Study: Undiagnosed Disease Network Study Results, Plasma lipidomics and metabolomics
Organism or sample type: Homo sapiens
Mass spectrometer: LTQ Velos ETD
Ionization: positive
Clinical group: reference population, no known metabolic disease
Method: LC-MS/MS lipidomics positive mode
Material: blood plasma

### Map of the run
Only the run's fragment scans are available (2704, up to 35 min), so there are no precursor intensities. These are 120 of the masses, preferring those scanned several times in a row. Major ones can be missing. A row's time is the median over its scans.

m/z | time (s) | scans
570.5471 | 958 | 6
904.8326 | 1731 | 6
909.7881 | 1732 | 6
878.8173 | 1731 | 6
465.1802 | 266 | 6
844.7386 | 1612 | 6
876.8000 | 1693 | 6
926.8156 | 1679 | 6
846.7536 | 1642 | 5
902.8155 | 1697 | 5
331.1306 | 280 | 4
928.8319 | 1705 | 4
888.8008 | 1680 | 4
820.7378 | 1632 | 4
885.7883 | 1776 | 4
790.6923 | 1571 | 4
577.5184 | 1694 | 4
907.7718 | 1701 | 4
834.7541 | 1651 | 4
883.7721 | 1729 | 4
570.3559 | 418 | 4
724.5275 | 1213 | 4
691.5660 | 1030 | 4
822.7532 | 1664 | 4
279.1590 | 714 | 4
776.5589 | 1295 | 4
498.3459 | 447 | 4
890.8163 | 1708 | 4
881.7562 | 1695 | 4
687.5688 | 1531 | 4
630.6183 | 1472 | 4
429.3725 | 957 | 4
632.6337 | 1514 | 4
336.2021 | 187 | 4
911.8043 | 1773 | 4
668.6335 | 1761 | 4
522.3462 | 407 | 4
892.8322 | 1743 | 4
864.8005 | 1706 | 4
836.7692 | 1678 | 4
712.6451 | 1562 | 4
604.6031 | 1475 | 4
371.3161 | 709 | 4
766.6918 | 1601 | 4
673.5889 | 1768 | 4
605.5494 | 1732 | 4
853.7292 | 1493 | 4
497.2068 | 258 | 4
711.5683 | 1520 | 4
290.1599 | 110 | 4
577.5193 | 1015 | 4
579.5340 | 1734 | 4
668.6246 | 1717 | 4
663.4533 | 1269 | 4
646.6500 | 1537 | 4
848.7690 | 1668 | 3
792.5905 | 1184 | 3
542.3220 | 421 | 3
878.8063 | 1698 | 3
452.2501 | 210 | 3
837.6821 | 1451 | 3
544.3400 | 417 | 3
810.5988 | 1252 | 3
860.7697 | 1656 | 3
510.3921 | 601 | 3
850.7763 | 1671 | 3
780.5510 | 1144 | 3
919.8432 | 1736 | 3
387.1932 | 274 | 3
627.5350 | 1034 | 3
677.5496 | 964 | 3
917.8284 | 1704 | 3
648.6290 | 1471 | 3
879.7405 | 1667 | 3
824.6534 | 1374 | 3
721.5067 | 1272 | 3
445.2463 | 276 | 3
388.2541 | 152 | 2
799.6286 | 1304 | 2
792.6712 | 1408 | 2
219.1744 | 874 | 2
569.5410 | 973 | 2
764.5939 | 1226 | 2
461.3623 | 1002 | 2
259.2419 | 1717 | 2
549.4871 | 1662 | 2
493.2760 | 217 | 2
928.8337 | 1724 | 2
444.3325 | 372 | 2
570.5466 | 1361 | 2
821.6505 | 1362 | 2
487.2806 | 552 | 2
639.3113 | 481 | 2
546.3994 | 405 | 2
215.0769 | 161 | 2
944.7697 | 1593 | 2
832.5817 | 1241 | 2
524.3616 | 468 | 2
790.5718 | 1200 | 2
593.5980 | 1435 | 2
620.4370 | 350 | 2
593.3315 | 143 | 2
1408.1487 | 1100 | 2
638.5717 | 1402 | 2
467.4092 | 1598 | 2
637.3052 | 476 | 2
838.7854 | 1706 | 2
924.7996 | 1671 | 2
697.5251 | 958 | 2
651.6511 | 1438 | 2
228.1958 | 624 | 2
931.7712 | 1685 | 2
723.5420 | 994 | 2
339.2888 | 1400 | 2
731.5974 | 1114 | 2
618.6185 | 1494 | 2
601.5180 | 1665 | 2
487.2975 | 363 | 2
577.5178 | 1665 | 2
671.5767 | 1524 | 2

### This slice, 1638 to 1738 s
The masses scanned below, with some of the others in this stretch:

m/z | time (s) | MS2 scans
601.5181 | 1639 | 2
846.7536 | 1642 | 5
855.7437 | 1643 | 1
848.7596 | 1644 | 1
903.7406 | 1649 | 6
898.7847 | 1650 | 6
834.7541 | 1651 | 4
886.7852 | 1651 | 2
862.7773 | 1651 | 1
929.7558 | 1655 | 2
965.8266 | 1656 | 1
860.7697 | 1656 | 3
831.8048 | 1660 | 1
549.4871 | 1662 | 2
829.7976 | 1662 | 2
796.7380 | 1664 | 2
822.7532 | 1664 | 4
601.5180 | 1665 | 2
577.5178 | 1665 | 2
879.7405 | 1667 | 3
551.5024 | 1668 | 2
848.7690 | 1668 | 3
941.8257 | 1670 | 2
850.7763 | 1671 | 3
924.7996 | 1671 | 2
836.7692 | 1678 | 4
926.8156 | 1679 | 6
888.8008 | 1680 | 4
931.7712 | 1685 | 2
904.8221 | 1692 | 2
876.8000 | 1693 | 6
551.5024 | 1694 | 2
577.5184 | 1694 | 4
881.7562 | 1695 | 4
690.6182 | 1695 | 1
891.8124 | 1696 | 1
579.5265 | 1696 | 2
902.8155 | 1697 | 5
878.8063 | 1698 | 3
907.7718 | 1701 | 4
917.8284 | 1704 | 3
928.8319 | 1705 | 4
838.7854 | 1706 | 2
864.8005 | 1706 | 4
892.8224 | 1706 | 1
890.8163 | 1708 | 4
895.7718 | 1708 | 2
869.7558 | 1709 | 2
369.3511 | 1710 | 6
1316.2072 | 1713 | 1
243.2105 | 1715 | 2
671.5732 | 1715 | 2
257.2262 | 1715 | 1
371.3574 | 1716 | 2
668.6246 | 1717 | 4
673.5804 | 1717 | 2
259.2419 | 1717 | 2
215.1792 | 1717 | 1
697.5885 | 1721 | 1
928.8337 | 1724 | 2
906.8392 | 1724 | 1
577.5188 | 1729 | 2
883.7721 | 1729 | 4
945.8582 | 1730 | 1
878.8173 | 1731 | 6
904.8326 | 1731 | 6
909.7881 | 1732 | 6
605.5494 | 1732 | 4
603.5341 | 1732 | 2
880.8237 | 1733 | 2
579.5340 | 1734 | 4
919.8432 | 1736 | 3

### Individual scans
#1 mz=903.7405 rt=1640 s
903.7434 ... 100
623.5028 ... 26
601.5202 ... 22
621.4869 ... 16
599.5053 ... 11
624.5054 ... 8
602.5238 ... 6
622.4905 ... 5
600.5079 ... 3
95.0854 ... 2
C57H100NaO6+; most likely C57H100O6 as [M+Na]+. No structure assigned. Estimated probability 0.99. Class: Glycerolipids.
Assigned peaks:
  95.0854 C7H11+
  599.5053 C39H67O4+
  601.5202 C39H69O4+
  903.7434 C57H100NaO6+ (precursor)

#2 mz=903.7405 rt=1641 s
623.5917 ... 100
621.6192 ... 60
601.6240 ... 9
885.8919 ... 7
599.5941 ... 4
Best ion formula, uncertain: C57H100NaO6+. A better scan would help confirm this.

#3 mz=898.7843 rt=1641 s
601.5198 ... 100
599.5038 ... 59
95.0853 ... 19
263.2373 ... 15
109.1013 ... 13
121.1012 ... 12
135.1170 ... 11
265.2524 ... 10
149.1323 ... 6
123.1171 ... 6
Elutes with scan 1, and together they fit one molecule, C57H100O6, as [M+Na]+ there and [M+NH4]+ here. [M+NH4]+ of TG 54:5, C57H100O6 (rule-based lipid annotation). Only the total of carbons and double bonds is known.
Assigned peaks:
  95.0853 C7H11+
  109.1013 C8H13+
  121.1012 C9H13+
  123.1171 C9H15+
  135.1170 C10H15+
  149.1323 C11H17+
  263.2373 C18H31O+
  265.2524 C18H33O+
  599.5038 C39H67O4+
  601.5198 C39H69O4+

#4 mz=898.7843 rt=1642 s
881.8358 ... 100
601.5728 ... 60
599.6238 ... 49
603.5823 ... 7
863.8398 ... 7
Appears at about the same time as scan 1, and the two masses fit one molecule, C57H100O6, as [M+Na]+ there and [M+NH4]+ here. The ion is then C57H104NO6+.

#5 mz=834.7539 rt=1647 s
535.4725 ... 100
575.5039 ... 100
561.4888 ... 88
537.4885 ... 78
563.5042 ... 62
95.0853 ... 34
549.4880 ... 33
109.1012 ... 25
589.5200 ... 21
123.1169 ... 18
triacylglycerol; TG 49:2; C52H96O6; [M+NH4]+.
Assigned peaks:
  95.0853 C7H11+
  109.1012 C8H13+
  123.1169 C9H15+
  535.4725 C34H63O4+
  537.4885 C34H65O4+
  549.4880 C35H65O4+
  561.4888 C36H65O4+
  563.5042 C36H67O4+
  575.5039 C37H67O4+
  589.5200 C38H69O4+

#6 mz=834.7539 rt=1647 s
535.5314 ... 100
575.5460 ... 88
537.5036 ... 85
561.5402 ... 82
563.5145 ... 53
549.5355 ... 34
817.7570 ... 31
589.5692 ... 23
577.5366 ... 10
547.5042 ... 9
Best ion formula, uncertain: C52H100NO6+.

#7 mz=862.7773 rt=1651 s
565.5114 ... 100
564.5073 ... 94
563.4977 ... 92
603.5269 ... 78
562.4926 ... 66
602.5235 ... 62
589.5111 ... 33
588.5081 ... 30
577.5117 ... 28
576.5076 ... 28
Best ion formula, uncertain: C54H102NO6+. The selected precursor is its M+2 isotope peak.

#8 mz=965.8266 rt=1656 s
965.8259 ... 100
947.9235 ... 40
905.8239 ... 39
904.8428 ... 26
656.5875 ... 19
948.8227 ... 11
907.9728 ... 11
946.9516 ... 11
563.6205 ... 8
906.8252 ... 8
Best ion formula, uncertain: C61H109N2O6+. This ion alone may not settle the call.

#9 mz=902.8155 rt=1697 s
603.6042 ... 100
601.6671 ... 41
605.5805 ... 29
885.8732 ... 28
Best ion formula, uncertain: C57H108NO6+.

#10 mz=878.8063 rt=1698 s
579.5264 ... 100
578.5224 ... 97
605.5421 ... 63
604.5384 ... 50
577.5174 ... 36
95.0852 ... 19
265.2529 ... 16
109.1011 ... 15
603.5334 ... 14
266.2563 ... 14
Best ion formula, uncertain: C55H106NO6+. The selected precursor is its M+2 isotope peak.

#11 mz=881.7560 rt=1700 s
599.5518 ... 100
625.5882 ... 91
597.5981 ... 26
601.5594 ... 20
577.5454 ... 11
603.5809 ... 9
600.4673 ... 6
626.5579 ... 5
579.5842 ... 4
Composition C55H102NaO6+; not identified further. A better scan would help confirm this.

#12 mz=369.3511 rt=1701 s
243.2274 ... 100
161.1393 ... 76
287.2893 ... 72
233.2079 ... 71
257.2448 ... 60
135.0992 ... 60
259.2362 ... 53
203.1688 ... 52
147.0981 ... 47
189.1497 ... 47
Best ion formula, uncertain: C27H45+. A better scan would help confirm this. Some main peaks are unassigned, so the spectrum may be mixed.

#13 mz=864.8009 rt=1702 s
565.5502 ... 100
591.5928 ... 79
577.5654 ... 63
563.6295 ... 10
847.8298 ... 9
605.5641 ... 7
Best ion formula, uncertain: C54H106NO6+. A better scan would help confirm this.

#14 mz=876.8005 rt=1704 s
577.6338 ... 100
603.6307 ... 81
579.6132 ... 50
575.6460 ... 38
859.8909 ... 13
Composition C55H106NO6+; not identified further. A better scan would help confirm this.

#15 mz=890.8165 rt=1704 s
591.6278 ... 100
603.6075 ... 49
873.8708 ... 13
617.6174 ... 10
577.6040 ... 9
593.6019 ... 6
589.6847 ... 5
Composition C56H108NO6+; not identified further. A better scan would help confirm this.

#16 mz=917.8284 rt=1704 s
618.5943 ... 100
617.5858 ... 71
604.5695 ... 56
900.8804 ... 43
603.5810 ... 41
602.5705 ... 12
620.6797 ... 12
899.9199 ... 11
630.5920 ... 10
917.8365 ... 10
Best ion formula, uncertain: C57H109N2O6+. This ion alone may not settle the call. Estimated probability 0.82.
Assigned peaks:
  602.5705 C36H76NO5+
  603.5810 C39H75N2O2+
  617.5858 C41H77O3+
  917.8365 C57H109N2O6+ (precursor)

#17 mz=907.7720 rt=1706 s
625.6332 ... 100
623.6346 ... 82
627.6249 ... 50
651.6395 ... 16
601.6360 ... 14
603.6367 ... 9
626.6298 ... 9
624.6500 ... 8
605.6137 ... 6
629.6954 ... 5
Composition C57H104NaO6+; not identified further. A better scan would help confirm this.

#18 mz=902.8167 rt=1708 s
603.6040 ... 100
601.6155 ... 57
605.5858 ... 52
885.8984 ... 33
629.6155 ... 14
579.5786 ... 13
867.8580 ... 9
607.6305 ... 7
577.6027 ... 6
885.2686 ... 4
Best ion formula, uncertain: C57H108NO6+. A better scan would help confirm this.

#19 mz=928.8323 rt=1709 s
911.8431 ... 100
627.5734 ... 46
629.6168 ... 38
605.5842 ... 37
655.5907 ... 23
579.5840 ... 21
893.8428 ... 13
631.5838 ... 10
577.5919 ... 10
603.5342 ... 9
Best ion formula, uncertain: C59H110NO6+.

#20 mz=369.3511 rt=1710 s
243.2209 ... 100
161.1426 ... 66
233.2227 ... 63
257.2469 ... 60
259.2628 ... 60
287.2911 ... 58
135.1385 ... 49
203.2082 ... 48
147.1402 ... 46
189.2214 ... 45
Composition C27H45+; not identified further. A better scan would help confirm this. Some main peaks are unassigned, so the spectrum may be mixed.

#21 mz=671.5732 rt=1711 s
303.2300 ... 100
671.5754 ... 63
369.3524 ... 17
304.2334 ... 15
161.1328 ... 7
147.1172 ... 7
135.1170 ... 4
A weak lead: CE 18:2, C45H76O2, [M+Na]+. Estimated probability 0.57.
Assigned peaks:
  135.1170 C10H15+
  147.1172 C11H15+
  161.1328 C12H17+
  303.2300 C18H32NaO2+
  369.3524 C27H45+
  671.5754 C45H76NaO2+ (precursor)

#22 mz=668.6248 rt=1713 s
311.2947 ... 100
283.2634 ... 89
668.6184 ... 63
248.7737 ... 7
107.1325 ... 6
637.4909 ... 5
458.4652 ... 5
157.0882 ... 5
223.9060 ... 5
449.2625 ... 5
A weak lead: CE 18:2, C45H76O2, [M+NH4]+. The selected precursor is its M+2 isotope peak. Estimated probability 0.60.

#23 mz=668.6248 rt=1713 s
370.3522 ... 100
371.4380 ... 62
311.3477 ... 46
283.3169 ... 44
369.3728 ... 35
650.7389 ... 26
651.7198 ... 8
Best ion formula, uncertain: C45H80NO2+. The selected precursor is its M+2 isotope peak.

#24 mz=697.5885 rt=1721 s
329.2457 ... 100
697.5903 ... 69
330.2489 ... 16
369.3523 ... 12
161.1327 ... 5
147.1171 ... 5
C47H78NaO2+; most likely C47H78O2 as [M+Na]+. No structure assigned. Estimated probability 0.94.
Assigned peaks:
  147.1171 C11H15+
  161.1327 C12H17+
  329.2457 C20H34NaO2+
  369.3523 C27H45+
  697.5903 C47H78NaO2+ (precursor)

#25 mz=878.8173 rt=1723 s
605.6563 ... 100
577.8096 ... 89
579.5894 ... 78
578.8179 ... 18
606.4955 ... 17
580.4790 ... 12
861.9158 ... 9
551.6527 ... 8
Best ion formula, uncertain: C55H108NO6+. A better scan would help confirm this.

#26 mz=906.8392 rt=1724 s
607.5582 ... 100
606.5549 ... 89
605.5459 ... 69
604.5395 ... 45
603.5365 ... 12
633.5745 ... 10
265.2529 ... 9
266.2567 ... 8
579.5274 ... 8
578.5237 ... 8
Best ion formula, uncertain: C57H110NO6+. The selected precursor is its M+2 isotope peak.

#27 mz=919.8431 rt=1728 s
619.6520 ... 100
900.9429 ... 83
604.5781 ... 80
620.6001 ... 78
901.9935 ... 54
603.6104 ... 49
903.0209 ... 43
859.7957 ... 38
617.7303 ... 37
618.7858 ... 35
Best ion formula, uncertain: C57H111N2O6+. This ion alone may not settle the call.

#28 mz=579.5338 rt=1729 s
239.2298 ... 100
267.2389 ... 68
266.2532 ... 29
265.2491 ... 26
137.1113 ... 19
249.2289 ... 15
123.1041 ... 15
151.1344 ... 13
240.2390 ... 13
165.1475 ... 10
Composition C37H71O4+; not identified further. A better scan would help confirm this.

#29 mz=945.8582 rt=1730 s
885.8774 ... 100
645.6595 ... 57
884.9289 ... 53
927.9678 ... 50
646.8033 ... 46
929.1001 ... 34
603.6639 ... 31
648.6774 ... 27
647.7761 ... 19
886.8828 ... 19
Best ion formula, uncertain: C59H113N2O6+. This ion alone may not settle the call.

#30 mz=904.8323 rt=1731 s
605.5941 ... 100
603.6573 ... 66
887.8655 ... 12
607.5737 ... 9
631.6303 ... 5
Best ion formula, uncertain: C57H110NO6+.

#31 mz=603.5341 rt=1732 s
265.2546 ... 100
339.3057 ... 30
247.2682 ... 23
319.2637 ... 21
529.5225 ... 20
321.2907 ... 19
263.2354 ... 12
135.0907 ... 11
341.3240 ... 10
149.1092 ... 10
Best ion formula, uncertain: C39H71O4+.

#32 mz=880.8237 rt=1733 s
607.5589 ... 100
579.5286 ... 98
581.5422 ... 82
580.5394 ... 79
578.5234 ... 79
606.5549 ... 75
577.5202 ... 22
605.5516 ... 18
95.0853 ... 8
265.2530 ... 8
Composition C55H108NO6+; not identified further. The selected precursor is its M+2 isotope peak.

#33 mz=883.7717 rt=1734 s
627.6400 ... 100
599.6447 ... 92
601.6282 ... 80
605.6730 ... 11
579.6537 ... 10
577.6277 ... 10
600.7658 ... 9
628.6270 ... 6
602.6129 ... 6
C55H104NaO6+; most likely C55H104O6 as [M+Na]+. No structure assigned. A better scan would help confirm this. Estimated probability 0.92.
Assigned peaks:
  577.6277 C40H81O+
  627.6400 C42H84NaO+

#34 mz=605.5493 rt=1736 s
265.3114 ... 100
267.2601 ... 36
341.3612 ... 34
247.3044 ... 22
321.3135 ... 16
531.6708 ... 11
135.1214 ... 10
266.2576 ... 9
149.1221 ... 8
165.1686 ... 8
Composition C39H73O4+; not identified further. A better scan would help confirm this.

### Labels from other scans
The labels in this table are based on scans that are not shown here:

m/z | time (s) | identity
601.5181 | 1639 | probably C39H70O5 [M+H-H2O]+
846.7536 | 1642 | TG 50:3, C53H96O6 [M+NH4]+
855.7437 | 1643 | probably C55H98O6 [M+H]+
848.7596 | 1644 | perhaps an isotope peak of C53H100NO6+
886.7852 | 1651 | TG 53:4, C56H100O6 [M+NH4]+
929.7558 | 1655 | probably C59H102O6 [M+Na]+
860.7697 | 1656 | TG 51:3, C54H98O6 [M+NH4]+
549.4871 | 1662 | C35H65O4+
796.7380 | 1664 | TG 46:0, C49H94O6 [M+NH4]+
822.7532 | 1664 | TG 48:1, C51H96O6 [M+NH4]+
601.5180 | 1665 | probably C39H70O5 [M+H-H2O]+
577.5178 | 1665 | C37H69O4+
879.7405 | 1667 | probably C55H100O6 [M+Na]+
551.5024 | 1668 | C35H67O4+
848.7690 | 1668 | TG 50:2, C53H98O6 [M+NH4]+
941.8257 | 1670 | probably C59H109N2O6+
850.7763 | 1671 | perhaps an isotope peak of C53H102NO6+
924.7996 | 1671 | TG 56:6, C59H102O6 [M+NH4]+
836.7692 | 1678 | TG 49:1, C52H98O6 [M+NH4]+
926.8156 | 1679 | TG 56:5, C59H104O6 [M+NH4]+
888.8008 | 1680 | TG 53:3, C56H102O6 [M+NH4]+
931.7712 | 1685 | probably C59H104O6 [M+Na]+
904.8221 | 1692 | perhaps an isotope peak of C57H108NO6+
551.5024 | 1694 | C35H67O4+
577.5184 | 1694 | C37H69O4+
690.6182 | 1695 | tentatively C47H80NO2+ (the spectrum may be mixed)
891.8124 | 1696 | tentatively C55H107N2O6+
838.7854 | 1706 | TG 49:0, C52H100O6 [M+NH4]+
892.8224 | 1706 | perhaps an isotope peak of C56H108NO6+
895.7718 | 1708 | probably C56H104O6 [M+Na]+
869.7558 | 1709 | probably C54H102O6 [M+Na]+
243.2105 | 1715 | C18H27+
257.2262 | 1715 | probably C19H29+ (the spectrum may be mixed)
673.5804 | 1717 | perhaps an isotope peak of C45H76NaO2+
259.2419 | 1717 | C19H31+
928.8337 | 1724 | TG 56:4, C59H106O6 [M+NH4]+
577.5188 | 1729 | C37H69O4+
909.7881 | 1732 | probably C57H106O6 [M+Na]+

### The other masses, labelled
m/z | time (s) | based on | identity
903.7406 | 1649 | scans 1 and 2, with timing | probably [M+Na]+ of the molecule that gives 898.7847 (TG 54:5)
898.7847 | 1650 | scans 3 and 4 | TG 54:5, C57H100O6 [M+NH4]+
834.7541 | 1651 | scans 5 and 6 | TG 49:2, C52H96O6 [M+NH4]+
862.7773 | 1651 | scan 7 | perhaps an isotope peak of C54H102NO6+
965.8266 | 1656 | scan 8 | tentatively C61H109N2O6+
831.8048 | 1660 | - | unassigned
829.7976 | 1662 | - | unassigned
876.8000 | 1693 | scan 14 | probably C55H106NO6+
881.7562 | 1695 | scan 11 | probably C55H102NaO6+
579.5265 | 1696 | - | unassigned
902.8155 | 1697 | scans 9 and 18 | tentatively C57H108NO6+
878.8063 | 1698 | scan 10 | perhaps an isotope peak of C55H106NO6+
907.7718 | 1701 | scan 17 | probably C57H104NaO6+
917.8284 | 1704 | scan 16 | tentatively C57H109N2O6+
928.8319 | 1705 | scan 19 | tentatively C59H110NO6+
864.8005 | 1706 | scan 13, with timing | probably [M+NH4]+ of the molecule that gives 869.7558 (C54H102O6)
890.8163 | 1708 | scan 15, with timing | probably [M+NH4]+ of the molecule that gives 895.7718 (C56H104O6)
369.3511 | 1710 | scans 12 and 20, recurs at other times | tentatively C27H45+ (the spectrum may be mixed) (perhaps background, or a peak's tail)
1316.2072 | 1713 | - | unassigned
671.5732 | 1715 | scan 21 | tentatively CE 18:2, C45H76O2 [M+Na]+
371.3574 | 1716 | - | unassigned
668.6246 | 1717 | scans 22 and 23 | perhaps an isotope peak of C45H80NO2+
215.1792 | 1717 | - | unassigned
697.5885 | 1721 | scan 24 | probably C47H78O2 [M+Na]+
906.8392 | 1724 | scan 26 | perhaps an isotope peak of C57H110NO6+
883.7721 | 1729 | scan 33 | probably C55H104O6 [M+Na]+
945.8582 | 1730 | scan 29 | tentatively C59H113N2O6+
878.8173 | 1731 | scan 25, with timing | probably [M+NH4]+ of the molecule that gives 883.7721 (C55H104O6)
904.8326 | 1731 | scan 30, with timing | probably [M+NH4]+ of the molecule that gives 909.7881 (C57H106O6)
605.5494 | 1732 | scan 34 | probably C39H73O4+
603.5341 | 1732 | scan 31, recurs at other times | tentatively C39H71O4+ (perhaps background, or a peak's tail)
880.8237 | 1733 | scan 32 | perhaps an isotope peak of C55H108NO6+
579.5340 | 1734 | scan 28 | probably C37H71O4+
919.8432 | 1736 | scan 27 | tentatively C57H111N2O6+

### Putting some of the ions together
- At 1650 s, 2 masses probably come from one molecule, TG 54:5 (C57H100O6): 898.7847 [M+NH4]+ and 903.7406 [M+Na]+.
- At 1708 s, 2 masses probably come from one molecule, C56H104O6: 895.7718 [M+Na]+ and 890.8163 [M+NH4]+.
- At 1709 s, 2 masses probably come from one molecule, C54H102O6: 869.7558 [M+Na]+ and 864.8005 [M+NH4]+.
- At 1729 s, 2 masses probably come from one molecule, C55H104O6: 883.7721 [M+Na]+ and 878.8173 [M+NH4]+.
- At 1732 s, 2 masses probably come from one molecule, C57H106O6: 909.7881 [M+Na]+ and 904.8326 [M+NH4]+.